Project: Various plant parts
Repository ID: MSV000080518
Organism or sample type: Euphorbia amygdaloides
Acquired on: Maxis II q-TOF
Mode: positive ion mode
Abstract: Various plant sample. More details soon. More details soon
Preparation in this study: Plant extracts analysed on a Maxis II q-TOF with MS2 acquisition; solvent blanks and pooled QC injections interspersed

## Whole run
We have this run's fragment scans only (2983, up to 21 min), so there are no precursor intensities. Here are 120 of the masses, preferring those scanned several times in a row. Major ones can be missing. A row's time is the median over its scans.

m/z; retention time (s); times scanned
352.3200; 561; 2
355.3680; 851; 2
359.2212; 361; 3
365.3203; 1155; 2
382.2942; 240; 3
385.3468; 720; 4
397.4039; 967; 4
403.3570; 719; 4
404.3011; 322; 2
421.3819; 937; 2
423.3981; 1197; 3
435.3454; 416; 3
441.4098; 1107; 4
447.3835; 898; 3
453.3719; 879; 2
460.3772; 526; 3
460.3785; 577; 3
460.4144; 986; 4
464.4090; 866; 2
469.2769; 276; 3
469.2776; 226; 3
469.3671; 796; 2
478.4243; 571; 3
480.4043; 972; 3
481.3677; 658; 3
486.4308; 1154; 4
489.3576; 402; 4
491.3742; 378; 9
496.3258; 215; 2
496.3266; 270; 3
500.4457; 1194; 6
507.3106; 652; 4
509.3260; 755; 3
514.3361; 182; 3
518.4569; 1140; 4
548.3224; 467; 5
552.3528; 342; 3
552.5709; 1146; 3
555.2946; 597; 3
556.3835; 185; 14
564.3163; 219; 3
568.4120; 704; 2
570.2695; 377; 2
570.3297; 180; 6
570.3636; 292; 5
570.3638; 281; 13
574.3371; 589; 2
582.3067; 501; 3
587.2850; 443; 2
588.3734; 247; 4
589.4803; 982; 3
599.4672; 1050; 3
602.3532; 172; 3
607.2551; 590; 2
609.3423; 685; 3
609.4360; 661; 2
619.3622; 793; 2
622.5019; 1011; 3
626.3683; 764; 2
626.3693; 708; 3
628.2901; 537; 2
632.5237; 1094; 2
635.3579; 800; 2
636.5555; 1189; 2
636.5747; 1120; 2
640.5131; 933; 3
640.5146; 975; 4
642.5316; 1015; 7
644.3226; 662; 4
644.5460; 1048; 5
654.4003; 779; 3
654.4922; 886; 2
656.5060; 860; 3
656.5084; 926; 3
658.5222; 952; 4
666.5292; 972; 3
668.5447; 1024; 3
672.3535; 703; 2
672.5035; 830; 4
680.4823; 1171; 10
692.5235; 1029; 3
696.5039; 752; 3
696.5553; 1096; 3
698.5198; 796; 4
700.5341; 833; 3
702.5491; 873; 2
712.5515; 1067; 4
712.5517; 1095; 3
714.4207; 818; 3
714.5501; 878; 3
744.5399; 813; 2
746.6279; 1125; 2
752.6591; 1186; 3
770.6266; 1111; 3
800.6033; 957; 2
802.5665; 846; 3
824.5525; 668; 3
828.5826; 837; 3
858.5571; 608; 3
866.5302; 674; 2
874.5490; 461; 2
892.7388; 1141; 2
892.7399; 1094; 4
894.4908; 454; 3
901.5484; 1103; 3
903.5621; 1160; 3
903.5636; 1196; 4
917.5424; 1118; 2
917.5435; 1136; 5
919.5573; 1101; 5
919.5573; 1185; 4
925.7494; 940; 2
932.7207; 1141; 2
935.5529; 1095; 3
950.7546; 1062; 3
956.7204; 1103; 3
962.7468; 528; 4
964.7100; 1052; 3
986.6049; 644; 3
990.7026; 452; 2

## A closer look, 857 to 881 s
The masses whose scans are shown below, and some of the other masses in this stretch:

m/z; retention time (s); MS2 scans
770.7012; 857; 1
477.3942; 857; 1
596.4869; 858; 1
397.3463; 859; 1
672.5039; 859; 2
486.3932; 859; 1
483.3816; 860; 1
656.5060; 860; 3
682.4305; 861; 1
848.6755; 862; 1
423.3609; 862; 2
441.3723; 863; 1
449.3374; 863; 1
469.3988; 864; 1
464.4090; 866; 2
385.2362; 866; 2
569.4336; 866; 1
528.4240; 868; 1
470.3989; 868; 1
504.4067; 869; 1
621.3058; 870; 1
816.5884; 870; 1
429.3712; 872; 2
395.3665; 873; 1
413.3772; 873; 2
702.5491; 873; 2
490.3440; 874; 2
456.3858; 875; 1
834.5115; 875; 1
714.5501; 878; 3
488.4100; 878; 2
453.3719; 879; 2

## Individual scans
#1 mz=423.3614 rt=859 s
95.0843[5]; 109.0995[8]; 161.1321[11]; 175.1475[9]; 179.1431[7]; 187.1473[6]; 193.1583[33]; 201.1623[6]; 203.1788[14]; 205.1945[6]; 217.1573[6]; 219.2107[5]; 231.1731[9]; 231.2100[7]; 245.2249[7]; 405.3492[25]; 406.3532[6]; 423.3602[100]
The ion is C30H47O+. (p = 1.00).
Peaks:
- 95.0843 C7H11+
- 175.1475 C13H19+
- 187.1473 C14H19+
- 193.1583 C13H21O+
- 201.1623 C15H21+
- 203.1788 C15H23+
- 205.1945 C15H25+
- 217.1573 C15H21O+
- 231.1731 C16H23O+
- 231.2100 C17H27+
- 245.2249 C18H29+
- 405.3492 C30H45+
- 423.3602 C30H47O+ (precursor)

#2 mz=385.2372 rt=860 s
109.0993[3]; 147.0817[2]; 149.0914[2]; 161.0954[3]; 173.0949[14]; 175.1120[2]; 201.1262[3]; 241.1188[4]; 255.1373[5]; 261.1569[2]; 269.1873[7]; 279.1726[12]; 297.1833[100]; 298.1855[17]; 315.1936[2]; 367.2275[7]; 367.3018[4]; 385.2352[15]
C24H33O4+; most likely C24H32O4 as [M+H]+. No structure assigned. (p = 0.71).
Peaks:
- 173.0949 C12H13O+
- 255.1373 C17H19O2+
- 269.1873 C19H25O+
- 279.1726 C20H23O+
- 297.1833 C20H25O2+
- 385.2352 C24H33O4+ (precursor)

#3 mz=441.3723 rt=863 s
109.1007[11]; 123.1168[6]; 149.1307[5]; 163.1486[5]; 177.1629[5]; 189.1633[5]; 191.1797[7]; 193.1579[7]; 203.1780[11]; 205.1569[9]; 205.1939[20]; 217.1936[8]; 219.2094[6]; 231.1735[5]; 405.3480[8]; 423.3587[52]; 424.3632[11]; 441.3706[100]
The ion is C30H49O2+. (p = 1.00).
Peaks:
- 109.1007 C8H13+
- 123.1168 C9H15+
- 149.1307 C11H17+
- 177.1629 C13H21+
- 189.1633 C14H21+
- 193.1579 C13H21O+
- 203.1780 C15H23+
- 205.1569 C14H21O+
- 205.1939 C15H25+
- 217.1936 C16H25+
- 219.2094 C16H27+
- 231.1735 C16H23O+
- 405.3480 C30H45+
- 423.3587 C30H47O+
- 441.3706 C30H49O2+ (precursor)

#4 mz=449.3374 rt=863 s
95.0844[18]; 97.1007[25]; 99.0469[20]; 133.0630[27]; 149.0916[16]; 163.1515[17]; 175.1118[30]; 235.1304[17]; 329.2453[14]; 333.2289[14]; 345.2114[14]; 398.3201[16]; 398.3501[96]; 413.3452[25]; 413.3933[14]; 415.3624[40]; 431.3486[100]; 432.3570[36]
Low-mass fragments fit 149.0916 C5H13N2O3+, 97.1007 C7H13+, 95.0844 C7H11+. Formula: undetermined. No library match.

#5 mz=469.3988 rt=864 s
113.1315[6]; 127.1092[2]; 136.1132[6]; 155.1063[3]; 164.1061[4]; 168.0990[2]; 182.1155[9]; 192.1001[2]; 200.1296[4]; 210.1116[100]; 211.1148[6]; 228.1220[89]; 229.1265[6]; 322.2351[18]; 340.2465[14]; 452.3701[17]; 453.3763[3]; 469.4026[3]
Ion formula probably C27H53N2O4+. (p = 0.75).
Peaks:
- 113.1315 C8H17+
- 210.1116 C11H16NO3+
- 228.1220 C11H18NO4+
- 340.2465 C19H34NO4+
- 452.3701 C27H50NO4+
- 469.4026 C27H53N2O4+ (precursor)

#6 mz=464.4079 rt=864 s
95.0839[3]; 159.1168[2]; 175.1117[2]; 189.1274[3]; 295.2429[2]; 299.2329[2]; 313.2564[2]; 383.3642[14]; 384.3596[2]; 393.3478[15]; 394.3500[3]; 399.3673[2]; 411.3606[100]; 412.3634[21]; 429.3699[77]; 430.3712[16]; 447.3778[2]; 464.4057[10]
C29H54NO3+; most likely C29H50O3 as [M+NH4]+. No structure assigned. (p = 0.97).
Peaks:
- 383.3642 C28H47+
- 393.3478 C29H45+
- 411.3606 C29H47O+
- 429.3699 C29H49O2+
- 464.4057 C29H54NO3+ (precursor)

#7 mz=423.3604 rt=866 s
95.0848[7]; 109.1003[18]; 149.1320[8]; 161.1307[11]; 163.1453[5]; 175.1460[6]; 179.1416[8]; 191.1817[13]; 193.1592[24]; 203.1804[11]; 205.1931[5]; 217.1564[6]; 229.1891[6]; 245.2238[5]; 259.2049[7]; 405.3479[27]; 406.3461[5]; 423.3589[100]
The ion is C30H47O+. A better scan would help confirm this.

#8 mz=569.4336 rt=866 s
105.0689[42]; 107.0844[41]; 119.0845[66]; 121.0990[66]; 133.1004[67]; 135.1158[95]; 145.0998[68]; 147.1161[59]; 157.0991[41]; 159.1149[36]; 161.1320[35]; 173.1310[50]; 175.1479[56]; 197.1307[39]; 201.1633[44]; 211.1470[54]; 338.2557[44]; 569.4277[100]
Low-mass fragments fit 173.1310 C13H17+, 147.1161 C11H15+, 145.0998 C11H13+, 135.1158 C10H15+, 119.0845 C9H11+, 107.0844 C8H11+, 105.0689 C8H9+. Formula: undetermined. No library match.

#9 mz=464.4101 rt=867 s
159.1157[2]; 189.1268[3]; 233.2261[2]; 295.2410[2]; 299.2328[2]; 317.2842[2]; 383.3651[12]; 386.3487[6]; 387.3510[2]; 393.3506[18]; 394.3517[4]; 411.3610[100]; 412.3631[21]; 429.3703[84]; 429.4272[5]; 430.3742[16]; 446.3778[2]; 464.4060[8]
C29H54NO3+; most likely C29H50O3 as [M+NH4]+. No structure assigned. (p = 0.96).
Peaks:
- 383.3651 C28H47+
- 393.3506 C29H45+
- 411.3610 C29H47O+
- 429.3703 C29H49O2+
- 464.4060 C29H54NO3+ (precursor)

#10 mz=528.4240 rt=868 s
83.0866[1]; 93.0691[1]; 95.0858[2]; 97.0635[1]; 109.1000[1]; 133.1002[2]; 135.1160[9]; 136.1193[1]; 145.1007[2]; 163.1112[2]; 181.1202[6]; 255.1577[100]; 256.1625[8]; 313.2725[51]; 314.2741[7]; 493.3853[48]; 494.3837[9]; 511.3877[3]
Ion formula probably C30H58NO6+.
Peaks:
- 135.1160 C10H15+
- 255.1577 C14H23O4+
- 313.2725 C19H37O3+
- 493.3853 C30H53O5+

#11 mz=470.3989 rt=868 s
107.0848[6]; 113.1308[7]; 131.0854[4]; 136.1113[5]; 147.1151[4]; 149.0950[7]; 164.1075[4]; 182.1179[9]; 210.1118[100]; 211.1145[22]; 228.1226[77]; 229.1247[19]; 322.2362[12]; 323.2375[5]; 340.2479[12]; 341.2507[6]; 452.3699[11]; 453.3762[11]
The ion is C31H52NO2+. Another ion of the same compound would help confirm this. Much of the strong signal is not assigned to this ion.

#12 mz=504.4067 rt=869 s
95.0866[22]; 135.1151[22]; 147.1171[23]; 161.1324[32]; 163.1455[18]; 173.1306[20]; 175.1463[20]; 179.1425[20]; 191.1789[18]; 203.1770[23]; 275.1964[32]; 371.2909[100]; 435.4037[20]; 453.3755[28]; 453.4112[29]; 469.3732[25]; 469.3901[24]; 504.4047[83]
Ion formula probably C31H54NO4+. A better scan would help confirm this. (p = 0.86).
Peaks:
- 135.1151 C10H15+
- 173.1306 C13H17+
- 175.1463 C13H19+
- 179.1425 C12H19O+
- 191.1789 C14H23+
- 371.2909 C25H39O2+
- 469.3901 C31H51NO2+•
- 504.4047 C31H54NO4+ (precursor)

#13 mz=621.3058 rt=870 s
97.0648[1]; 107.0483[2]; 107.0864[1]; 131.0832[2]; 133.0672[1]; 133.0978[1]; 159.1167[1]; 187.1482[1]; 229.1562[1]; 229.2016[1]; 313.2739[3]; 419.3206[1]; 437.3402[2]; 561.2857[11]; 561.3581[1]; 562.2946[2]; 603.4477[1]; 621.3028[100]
Low-mass fragments fit 159.1167 C12H15+, 97.0648 C6H9O+. Formula: undetermined. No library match.

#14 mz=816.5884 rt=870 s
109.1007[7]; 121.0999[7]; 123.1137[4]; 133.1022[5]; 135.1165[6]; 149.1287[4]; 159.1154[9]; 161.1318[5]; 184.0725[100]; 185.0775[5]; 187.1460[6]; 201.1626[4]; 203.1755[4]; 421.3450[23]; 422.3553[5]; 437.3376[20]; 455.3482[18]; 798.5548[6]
Lipid: PC O-40:8 (C48H82NO7P, [M+H]+).
Peaks:
- 109.1007 C8H13+
- 135.1165 C10H15+
- 159.1154 C12H15+
- 184.0725 C5H15NO4P+
- 201.1626 C15H21+
- 421.3450 C30H45O+

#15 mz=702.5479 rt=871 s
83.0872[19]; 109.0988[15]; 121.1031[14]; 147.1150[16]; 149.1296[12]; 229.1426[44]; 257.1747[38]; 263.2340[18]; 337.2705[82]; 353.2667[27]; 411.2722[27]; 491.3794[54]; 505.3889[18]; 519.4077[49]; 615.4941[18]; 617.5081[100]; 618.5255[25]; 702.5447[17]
Ion formula probably C39H76NO9+.

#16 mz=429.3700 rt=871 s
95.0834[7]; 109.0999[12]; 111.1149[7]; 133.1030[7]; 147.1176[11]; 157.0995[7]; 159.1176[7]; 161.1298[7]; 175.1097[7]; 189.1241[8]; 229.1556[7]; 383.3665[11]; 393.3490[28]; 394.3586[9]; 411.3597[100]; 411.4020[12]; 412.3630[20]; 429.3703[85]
Ion formula probably C29H49O2+. Another ion of the same compound would help confirm this. (p = 0.55).
Peaks:
- 109.0999 C8H13+
- 157.0995 C12H13+
- 383.3665 C28H47+
- 393.3490 C29H45+
- 411.3597 C29H47O+
- 429.3703 C29H49O2+ (precursor)

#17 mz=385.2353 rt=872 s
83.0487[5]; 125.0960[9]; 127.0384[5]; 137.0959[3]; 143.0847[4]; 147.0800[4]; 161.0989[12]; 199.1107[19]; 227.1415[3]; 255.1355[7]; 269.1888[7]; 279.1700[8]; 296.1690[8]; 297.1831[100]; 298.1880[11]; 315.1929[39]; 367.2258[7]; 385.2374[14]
C24H33O4+; most likely C24H32O4 as [M+H]+. No structure assigned. (p = 0.72). Likely class: Prenol lipids.
Peaks:
- 83.0487 C5H7O+
- 125.0960 C8H13O+
- 127.0384 C6H7O3+
- 199.1107 C14H15O+
- 255.1355 C17H19O2+
- 269.1888 C19H25O+
- 297.1831 C20H25O2+
- 315.1929 C20H27O3+
- 367.2258 C24H31O3+
- 385.2374 C24H33O4+ (precursor)

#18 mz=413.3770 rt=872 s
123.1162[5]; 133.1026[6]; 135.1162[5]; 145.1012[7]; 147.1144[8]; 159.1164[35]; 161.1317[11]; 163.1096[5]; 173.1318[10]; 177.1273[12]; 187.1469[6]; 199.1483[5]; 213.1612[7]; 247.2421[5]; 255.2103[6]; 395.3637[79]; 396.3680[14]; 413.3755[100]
The ion is C29H49O+. (p = 0.99). Likely class: Steroids and steroid derivatives.
Peaks:
- 123.1162 C9H15+
- 135.1162 C10H15+
- 145.1012 C11H13+
- 159.1164 C12H15+
- 173.1318 C13H17+
- 177.1273 C12H17O+
- 187.1469 C14H19+
- 255.2103 C19H27+
- 395.3637 C29H47+
- 413.3755 C29H49O+ (precursor)

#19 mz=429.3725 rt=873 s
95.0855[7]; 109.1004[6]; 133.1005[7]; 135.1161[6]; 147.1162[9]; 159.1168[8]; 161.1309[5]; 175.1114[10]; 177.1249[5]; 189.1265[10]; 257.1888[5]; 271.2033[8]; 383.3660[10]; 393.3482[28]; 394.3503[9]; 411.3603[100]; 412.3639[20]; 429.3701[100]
C29H49O2+; most likely C29H48O2 as [M+H]+. No structure assigned. (p = 0.81).
Peaks:
- 95.0855 C7H11+
- 109.1004 C8H13+
- 135.1161 C10H15+
- 147.1162 C11H15+
- 159.1168 C12H15+
- 175.1114 C12H15O+
- 189.1265 C13H17O+
- 257.1888 C18H25O+
- 271.2033 C19H27O+
- 383.3660 C28H47+
- 393.3482 C29H45+
- 411.3603 C29H47O+
- 429.3701 C29H49O2+ (precursor)
Possible structures for C29H48O2 [M+H]+ (probability):
- CCC(CCC(C)C1CCC2C3C(=O)C=C4CC(O)CCC4(C)C3CCC12C)C(C)C 11%
- CCC(CCC(C)C1CCC2C3C(C=O)=C4CC(O)CCC4(C)C3CCC12C)C(C)C 8%
- Stigmastane-3,6-dione, CCC(CCC(C)C1CCC2C3CC(=O)C4CC(=O)CCC4(C)C3CCC12C)C(C)C 4%
- other 77%

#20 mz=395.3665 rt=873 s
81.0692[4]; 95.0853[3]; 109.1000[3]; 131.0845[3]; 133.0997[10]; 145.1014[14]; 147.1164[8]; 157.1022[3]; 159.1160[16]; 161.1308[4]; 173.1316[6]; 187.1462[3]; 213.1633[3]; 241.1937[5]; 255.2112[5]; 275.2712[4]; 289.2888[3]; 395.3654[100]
Ion formula probably C29H47+. (p = 0.88). Likely class: Steroids and steroid derivatives.
Peaks:
- 81.0692 C6H9+
- 95.0853 C7H11+
- 109.1000 C8H13+
- 131.0845 C10H11+
- 147.1164 C11H15+
- 159.1160 C12H15+
- 173.1316 C13H17+
- 187.1462 C14H19+
- 213.1633 C16H21+
- 241.1937 C18H25+
- 275.2712 C20H35+
- 289.2888 C21H37+
- 395.3654 C29H47+ (precursor)
Possible structures (probability):
- Ikshusterol, CCC(CCC(C)C1CCC2C3C(O)C=C4CC(O)CCC4(C)C3CCC12C)C(C)C as [M+H-2H2O]+ 19%
- Stigmast-4-ene-3,6-diol, CCC(CCC(C)C1CCC2C3CC(O)C4=CC(O)CCC4(C)C3CCC12C)C(C)C as [M+H-2H2O]+ 4%
- CCC(CCC(C)C1CCC2C3C=CC4=CC=CCC4(C)C3CCC12C)C(C)C as [M+H]+ 4%
- other 73%

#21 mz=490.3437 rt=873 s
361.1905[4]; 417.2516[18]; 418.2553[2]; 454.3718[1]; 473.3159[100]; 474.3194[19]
Mass differences fit NH3 to 473.3159. Tentative formulas, best first: C31H44N3O2+ 0.26. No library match.

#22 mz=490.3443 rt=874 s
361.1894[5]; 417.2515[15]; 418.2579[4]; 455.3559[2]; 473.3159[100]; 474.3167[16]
Mass differences fit NH3 to 473.3159. Tentative formulas, best first: C30H49ClNO2+ 0.08. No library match.

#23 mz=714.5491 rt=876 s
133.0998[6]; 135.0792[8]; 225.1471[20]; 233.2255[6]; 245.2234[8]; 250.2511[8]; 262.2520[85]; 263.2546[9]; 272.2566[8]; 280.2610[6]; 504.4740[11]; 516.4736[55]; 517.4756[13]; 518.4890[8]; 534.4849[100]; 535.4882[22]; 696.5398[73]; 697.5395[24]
C40H76NO9+; most likely C40H75NO9 as [M+H]+. No structure assigned. (p = 0.98).
Peaks:
- 135.0792 C9H11O+
- 225.1471 C13H21O3+
- 233.2255 C17H29+
- 250.2511 C17H32N+
- 262.2520 C18H32N+
- 272.2566 C16H34NO2+
- 280.2610 C18H34NO+
- 504.4740 C33H62NO2+
- 516.4736 C34H62NO2+
- 518.4890 C34H64NO2+
- 534.4849 C34H64NO3+
- 696.5398 C40H74NO8+

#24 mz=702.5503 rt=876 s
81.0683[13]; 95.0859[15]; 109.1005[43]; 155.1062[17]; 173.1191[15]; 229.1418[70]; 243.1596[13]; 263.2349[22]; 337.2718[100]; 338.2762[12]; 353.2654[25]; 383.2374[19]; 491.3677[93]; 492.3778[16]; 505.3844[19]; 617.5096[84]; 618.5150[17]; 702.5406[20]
Ion formula probably C39H76NO9+.
Peaks:
- 95.0859 C7H11+
- 109.1005 C8H13+
- 155.1062 C9H15O2+
- 173.1191 C12H15N+•
- 229.1418 C12H21O4+
- 243.1596 C16H21NO+•
- 263.2349 C18H31O+
- 337.2718 C21H37O3+
- 353.2654 C21H37O4+
- 702.5406 C39H76NO9+ (precursor)

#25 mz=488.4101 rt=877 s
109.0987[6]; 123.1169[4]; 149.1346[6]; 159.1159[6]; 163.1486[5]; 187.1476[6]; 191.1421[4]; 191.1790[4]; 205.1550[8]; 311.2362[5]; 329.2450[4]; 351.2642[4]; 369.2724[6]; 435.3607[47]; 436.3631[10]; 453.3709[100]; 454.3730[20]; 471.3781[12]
C31H54NO3+; most likely C31H50O3 as [M+NH4]+. No structure assigned. (p = 0.99).
Peaks:
- 123.1169 C9H15+
- 159.1159 C12H15+
- 187.1476 C14H19+
- 191.1421 C13H19O+
- 191.1790 C14H23+
- 329.2450 C22H33O2+
- 435.3607 C31H47O+
- 453.3709 C31H49O2+

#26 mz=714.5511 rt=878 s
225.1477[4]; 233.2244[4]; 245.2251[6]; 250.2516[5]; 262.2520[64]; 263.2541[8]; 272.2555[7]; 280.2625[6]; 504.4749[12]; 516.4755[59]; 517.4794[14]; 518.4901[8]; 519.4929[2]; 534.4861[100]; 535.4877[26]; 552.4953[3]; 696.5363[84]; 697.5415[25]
C40H76NO9+; most likely C40H75NO9 as [M+H]+. No structure assigned. (p = 0.99). Likely class: Sphingolipids.
Peaks:
- 233.2244 C17H29+
- 245.2251 C18H29+
- 250.2516 C17H32N+
- 262.2520 C18H32N+
- 280.2625 C18H34NO+
- 504.4749 C33H62NO2+
- 516.4755 C34H62NO2+
- 518.4901 C34H64NO2+
- 534.4861 C34H64NO3+
- 696.5363 C40H74NO8+

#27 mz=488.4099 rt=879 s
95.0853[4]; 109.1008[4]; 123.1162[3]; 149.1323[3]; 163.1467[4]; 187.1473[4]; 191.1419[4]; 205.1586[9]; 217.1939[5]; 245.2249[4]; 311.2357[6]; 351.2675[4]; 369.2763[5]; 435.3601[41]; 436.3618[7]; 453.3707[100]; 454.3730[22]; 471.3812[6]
C31H54NO3+; most likely C31H50O3 as [M+NH4]+. No structure assigned. (p = 0.99).
Peaks:
- 109.1008 C8H13+
- 163.1467 C12H19+
- 217.1939 C16H25+
- 435.3601 C31H47O+
- 453.3707 C31H49O2+
- 471.3812 C31H51O3+

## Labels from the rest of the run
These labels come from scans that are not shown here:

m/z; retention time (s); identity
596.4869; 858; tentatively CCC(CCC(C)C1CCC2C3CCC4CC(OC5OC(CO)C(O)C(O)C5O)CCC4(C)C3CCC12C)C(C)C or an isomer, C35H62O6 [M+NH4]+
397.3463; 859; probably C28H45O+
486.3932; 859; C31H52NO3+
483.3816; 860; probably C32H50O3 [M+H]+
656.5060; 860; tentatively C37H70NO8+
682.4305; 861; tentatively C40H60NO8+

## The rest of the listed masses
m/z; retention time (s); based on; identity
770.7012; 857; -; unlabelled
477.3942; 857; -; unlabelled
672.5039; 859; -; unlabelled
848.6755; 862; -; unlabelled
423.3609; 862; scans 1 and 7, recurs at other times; C30H47O+ (perhaps background, or a peak's tail)
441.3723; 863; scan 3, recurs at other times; C30H49O2+ (perhaps background, or a peak's tail)
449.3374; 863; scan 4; unlabelled
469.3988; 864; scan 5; tentatively C27H53N2O4+
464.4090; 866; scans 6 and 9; probably C29H50O3 [M+NH4]+
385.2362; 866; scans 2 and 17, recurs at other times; probably C24H32O4 [M+H]+ (perhaps background, or a peak's tail)
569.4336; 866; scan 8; unlabelled
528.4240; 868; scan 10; tentatively C30H58NO6+
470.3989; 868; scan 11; probably C31H52NO2+ (the spectrum may be mixed)
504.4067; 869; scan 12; tentatively C31H54NO4+
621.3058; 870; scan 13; unlabelled
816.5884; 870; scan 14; PC O-40:8, C48H82NO7P [M+H]+
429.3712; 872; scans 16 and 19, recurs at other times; probably C29H48O2 [M+H]+ (perhaps background, or a peak's tail)
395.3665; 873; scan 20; tentatively C29H47+
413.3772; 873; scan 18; C29H49O+
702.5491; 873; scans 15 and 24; tentatively C39H76NO9+
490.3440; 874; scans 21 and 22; unlabelled
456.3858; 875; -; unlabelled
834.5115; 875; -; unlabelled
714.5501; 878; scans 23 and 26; probably C40H75NO9 [M+H]+
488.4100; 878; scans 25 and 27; probably C31H50O3 [M+NH4]+
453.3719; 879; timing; probably [M+H-H2O]+ of the molecule that gives 488.4100 (C31H50O3)

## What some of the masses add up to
- At 878 s, 2 masses probably come from one molecule, C31H50O3: 488.4100 [M+NH4]+ and 453.3719 [M+H-H2O]+.